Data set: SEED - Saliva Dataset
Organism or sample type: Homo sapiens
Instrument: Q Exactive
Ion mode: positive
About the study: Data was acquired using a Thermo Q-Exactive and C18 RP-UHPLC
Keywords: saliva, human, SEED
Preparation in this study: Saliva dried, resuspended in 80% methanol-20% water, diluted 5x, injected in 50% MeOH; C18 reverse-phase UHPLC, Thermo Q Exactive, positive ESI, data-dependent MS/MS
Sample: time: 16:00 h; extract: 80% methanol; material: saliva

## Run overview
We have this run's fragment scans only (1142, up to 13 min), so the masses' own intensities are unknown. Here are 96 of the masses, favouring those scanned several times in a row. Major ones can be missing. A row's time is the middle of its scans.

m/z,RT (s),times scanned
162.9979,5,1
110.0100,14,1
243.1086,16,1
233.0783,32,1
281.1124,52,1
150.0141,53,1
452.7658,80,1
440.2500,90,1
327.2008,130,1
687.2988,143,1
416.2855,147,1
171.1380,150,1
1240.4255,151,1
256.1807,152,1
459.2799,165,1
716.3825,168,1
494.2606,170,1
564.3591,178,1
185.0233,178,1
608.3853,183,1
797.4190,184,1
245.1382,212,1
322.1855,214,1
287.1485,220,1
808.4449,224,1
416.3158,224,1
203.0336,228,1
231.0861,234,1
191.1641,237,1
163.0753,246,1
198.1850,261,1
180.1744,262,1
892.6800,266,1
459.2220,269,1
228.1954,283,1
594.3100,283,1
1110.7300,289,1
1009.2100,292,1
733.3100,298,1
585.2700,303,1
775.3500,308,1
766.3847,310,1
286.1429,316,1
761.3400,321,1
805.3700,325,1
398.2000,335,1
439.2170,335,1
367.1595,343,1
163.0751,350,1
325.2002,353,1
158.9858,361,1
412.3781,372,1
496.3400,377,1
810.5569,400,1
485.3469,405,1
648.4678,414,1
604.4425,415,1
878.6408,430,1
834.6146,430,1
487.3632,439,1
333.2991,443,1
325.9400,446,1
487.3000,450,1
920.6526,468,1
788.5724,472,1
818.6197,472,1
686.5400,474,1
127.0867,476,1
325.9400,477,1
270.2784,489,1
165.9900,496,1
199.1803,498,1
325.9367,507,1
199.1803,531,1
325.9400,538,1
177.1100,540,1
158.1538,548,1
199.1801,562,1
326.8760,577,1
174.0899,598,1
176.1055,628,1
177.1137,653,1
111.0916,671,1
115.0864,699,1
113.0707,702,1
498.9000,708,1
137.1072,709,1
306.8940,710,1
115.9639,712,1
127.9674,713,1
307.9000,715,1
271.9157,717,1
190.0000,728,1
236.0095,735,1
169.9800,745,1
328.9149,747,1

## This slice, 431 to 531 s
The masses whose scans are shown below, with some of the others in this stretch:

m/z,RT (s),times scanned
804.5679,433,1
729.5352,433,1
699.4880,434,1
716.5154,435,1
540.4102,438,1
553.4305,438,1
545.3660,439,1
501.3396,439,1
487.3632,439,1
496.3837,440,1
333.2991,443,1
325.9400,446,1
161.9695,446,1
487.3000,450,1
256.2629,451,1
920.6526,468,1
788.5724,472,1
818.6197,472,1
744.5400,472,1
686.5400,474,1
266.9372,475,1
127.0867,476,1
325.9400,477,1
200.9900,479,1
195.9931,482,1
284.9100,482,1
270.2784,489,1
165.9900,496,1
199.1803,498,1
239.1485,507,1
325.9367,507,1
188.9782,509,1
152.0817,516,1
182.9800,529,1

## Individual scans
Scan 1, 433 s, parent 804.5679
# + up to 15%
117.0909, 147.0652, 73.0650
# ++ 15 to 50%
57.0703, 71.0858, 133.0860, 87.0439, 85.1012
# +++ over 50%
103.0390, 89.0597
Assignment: Likely formula C39H78O15 ([M+NH4]+, ion C39H82NO15+). Confidence 0.97. Likely class: Carboxylic acids and derivatives.
Structure candidates for C39H78O15 [M+NH4]+, most likely first: CCCCCCCCCCCCCOCCOCCOCCOCCOCCOCCOCCOCCOCCOCCOCCOCCOCC(=O)O, p=0.44 | CCCCCCCCCCCCCOC(=O)COCCOCCOCCOCCOCCOCCOCCOCCOCCOCCOCCOCCO (in silico), p=0.03 | CCCCCCCCCCCCOCCOCCOCCOCCOCCOCCOCCOCCOCCOCCOCCOCCOCC(=O)OC, p=0.03 | none of these, p=0.50
Peak formulas, by exact mass: 57.0703 C4H9+ | 71.0858 C5H11+ | 73.0650 C4H9O+ | 85.1012 C6H13+ | 87.0439 C4H7O2+ | 89.0597 C4H9O2+ | 103.0390 C4H7O3+ | 117.0909 C6H13O2+ | 133.0860 C6H13O3+ | 147.0652 C6H11O4+

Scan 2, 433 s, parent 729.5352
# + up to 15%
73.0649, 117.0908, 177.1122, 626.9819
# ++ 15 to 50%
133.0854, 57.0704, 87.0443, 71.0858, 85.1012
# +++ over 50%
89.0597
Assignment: Likely formula C37H76O13 ([M+H]+, ion C37H77O13+). Confidence 0.97. Likely class: Organooxygen compounds.
Peak formulas, by exact mass: 57.0704 C4H9+ | 71.0858 C5H11+ | 73.0649 C4H9O+ | 85.1012 C6H13+ | 87.0443 C4H7O2+ | 89.0597 C4H9O2+ | 117.0908 C6H13O2+ | 133.0854 C6H13O3+ | 177.1122 C8H17O4+

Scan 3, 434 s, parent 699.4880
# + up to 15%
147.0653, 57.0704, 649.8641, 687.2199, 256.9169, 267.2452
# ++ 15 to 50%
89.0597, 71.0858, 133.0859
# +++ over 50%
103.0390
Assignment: Ion formula probably C35H71O13+. Another ion of the same compound would help confirm this. Confidence 0.89.
Peak formulas, by exact mass: 57.0704 C4H9+ | 71.0858 C5H11+ | 89.0597 C4H9O2+ | 103.0390 C4H7O3+ | 133.0859 C6H13O3+ | 147.0653 C6H11O4+

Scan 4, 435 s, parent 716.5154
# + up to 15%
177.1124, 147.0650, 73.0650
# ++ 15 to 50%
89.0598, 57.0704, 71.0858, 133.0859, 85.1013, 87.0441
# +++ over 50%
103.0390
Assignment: Likely formula C35H70O13 ([M+NH4]+, ion C35H74NO13+). Confidence 0.93.
Structure candidates for C35H70O13 [M+NH4]+, most likely first: CCCCCCCCCCCCCOCCOCCOCCOCCOCCOCCOCCOCCOCCOCCOCC(=O)O, p=0.49 | none of these, p=0.51
Peak formulas, by exact mass: 57.0704 C4H9+ | 71.0858 C5H11+ | 73.0650 C4H9O+ | 85.1013 C6H13+ | 87.0441 C4H7O2+ | 89.0598 C4H9O2+ | 103.0390 C4H7O3+ | 133.0859 C6H13O3+ | 147.0650 C6H11O4+ | 177.1124 C8H17O4+

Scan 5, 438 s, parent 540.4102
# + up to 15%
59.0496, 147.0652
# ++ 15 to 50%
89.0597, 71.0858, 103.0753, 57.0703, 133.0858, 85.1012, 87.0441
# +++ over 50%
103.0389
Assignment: [M+NH4]+ of C27H54O9; a weak lead is CCCCCCCCCCCCCOCCOCCOCCOCCOCCOCCOCC(=O)O or something close to it. Confidence 0.68. Likely class: Carboxylic acids and derivatives.
Peak formulas, by exact mass: 57.0703 C4H9+ | 59.0496 C3H7O+ | 71.0858 C5H11+ | 85.1012 C6H13+ | 87.0441 C4H7O2+ | 89.0597 C4H9O2+ | 103.0389 C4H7O3+ | 103.0753 C5H11O2+ | 133.0858 C6H13O3+ | 147.0652 C6H11O4+

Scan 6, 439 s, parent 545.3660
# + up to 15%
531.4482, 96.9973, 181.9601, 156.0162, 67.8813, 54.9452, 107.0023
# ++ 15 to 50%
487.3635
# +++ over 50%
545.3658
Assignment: Appears at about the same time as scan 5, and the two masses fit one molecule, C27H54O9, as [M+NH4]+ there and [M+Na]+ here. [M+Na]+ of C27H54O9; a weak lead is CCCCCCCCCCCCCOCCOCCOCCOCCOCCOCCOCC(=O)O or something close to it. Confidence 0.62. Likely class: Carboxylic acids and derivatives. Another ion of the same compound would help confirm this.

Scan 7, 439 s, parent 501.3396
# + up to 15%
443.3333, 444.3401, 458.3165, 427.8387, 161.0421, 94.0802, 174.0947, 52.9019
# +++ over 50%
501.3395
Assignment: [M+Na]+ of C25H50O8; a weak lead is CCCCCCCCCCCCCOCCOCCOCCOCCOCCOCC(=O)O or something close to it. Confidence 0.55. Likely class: Carboxylic acids and derivatives. Another ion of the same compound would help confirm this.
Peak formulas, by exact mass: 161.0421 C4H10NaO5+ | 443.3333 C23H48NaO6+ | 501.3395 C25H50NaO8+ precursor

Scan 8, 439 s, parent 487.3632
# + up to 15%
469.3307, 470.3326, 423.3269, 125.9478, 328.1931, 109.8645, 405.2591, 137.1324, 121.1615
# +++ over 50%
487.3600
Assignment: Ion formula probably C25H52NaO7+. Another ion of the same compound would help confirm this.

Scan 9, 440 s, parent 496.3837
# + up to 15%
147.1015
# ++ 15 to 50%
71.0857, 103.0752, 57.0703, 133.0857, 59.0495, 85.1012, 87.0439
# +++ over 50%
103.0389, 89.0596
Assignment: Elutes with scan 7, and the two masses fit one molecule, C25H50O8, as [M+Na]+ there and [M+NH4]+ here. [M+NH4]+ of C25H50O8; a weak lead is CCCCCCCCCCCCCOCCOCCOCCOCCOCCOCC(=O)O or something close to it. Confidence 0.60. Likely class: Carboxylic acids and derivatives.
Peak formulas, by exact mass: 57.0703 C4H9+ | 59.0495 C3H7O+ | 71.0857 C5H11+ | 85.1012 C6H13+ | 87.0439 C4H7O2+ | 89.0596 C4H9O2+ | 103.0389 C4H7O3+ | 103.0752 C5H11O2+ | 133.0857 C6H13O3+ | 147.1015 C7H15O3+

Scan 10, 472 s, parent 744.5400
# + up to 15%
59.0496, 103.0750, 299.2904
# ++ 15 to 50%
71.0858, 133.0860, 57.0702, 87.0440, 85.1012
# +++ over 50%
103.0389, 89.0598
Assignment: [M+NH4]+ of C37H74O13; a weak lead is CCCCCCCCCCCCCCCOCCOCCOCCOCCOCCOCCOCCOCCOCCOCCOCC(=O)O or something close to it. Confidence 0.57. Likely class: Carboxylic acids and derivatives.
Peak formulas, by exact mass: 57.0702 C4H9+ | 59.0496 C3H7O+ | 71.0858 C5H11+ | 85.1012 C6H13+ | 87.0440 C4H7O2+ | 89.0598 C4H9O2+ | 103.0389 C4H7O3+ | 103.0750 C5H11O2+ | 133.0860 C6H13O3+

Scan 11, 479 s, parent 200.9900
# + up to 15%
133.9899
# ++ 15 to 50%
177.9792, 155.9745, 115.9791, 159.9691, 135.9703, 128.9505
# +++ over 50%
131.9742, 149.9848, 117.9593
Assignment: Likely inorganic or metal-containing ion. Confidence 0.80.

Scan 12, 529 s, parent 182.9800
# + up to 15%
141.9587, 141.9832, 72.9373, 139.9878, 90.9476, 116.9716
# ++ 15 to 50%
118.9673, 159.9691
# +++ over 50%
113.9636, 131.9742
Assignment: Likely inorganic or metal-containing ion. Confidence 0.80.

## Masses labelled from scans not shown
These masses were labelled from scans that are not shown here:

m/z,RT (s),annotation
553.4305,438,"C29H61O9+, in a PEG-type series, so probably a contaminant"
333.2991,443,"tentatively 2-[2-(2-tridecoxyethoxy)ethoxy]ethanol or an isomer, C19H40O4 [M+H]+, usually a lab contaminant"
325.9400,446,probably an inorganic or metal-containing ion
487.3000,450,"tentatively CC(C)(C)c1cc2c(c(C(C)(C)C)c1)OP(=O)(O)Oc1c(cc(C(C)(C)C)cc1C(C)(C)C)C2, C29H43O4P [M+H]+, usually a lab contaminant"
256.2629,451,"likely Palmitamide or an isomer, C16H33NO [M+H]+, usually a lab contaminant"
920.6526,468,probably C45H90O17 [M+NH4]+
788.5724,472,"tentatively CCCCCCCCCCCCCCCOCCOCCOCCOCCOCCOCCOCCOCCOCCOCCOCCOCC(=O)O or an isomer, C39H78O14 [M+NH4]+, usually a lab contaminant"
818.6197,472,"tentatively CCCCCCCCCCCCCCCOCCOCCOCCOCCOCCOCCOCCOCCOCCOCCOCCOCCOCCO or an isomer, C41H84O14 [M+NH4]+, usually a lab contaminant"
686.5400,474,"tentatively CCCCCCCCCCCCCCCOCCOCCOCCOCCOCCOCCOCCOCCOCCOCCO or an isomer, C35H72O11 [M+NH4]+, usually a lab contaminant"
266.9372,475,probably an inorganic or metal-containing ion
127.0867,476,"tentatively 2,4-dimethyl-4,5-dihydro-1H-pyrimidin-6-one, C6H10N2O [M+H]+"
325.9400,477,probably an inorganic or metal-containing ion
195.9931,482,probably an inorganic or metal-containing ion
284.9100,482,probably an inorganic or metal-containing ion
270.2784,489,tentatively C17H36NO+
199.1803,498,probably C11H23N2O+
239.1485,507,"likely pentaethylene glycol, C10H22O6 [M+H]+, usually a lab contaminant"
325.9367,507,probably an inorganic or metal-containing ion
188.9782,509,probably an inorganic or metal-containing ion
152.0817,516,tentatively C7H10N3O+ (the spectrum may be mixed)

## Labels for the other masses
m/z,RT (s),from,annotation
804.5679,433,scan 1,"probably C39H78O15 [M+NH4]+, in a PEG-type series, so probably a contaminant"
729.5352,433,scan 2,probably C37H76O13 [M+H]+
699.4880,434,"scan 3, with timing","probably [M+H]+ of the molecule that gives 716.5154 (C35H70O13), in a PEG-type series, so probably a contaminant"
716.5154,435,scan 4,"probably C35H70O13 [M+NH4]+, in a PEG-type series, so probably a contaminant"
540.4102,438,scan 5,"tentatively CCCCCCCCCCCCCOCCOCCOCCOCCOCCOCCOCC(=O)O or an isomer, C27H54O9 [M+NH4]+, usually a lab contaminant"
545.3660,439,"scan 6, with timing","probably [M+Na]+ of the molecule that gives 540.4102 (tentatively CCCCCCCCCCCCCOCCOCCOCCOCCOCCOCCOCC(=O)O or an isomer), usually a lab contaminant"
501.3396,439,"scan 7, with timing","probably [M+Na]+ of the molecule that gives 496.3837 (tentatively CCCCCCCCCCCCCOCCOCCOCCOCCOCCOCC(=O)O or an isomer), usually a lab contaminant"
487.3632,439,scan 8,tentatively C25H52NaO7+
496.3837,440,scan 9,"tentatively CCCCCCCCCCCCCOCCOCCOCCOCCOCCOCC(=O)O or an isomer, C25H50O8 [M+NH4]+, usually a lab contaminant"
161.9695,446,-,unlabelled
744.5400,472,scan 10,"tentatively CCCCCCCCCCCCCCCOCCOCCOCCOCCOCCOCCOCCOCCOCCOCCOCC(=O)O or an isomer, C37H74O13 [M+NH4]+, usually a lab contaminant"
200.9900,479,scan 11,probably an inorganic or metal-containing ion
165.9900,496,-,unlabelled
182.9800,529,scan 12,probably an inorganic or metal-containing ion

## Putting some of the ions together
- At 435 s, 2 masses probably come from one molecule, C35H70O13, in a PEG-type series, so probably a contaminant: 716.5154 [M+NH4]+ and 699.4880 [M+H]+.
- At 438 s, 2 masses probably come from one molecule, tentatively CCCCCCCCCCCCCOCCOCCOCCOCCOCCOCCOCC(=O)O or an isomer (C27H54O9), usually a lab contaminant: 540.4102 [M+NH4]+ and 545.3660 [M+Na]+.
- At 440 s, 2 masses probably come from one molecule, tentatively CCCCCCCCCCCCCOCCOCCOCCOCCOCCOCC(=O)O or an isomer (C25H50O8), usually a lab contaminant: 496.3837 [M+NH4]+ and 501.3396 [M+Na]+.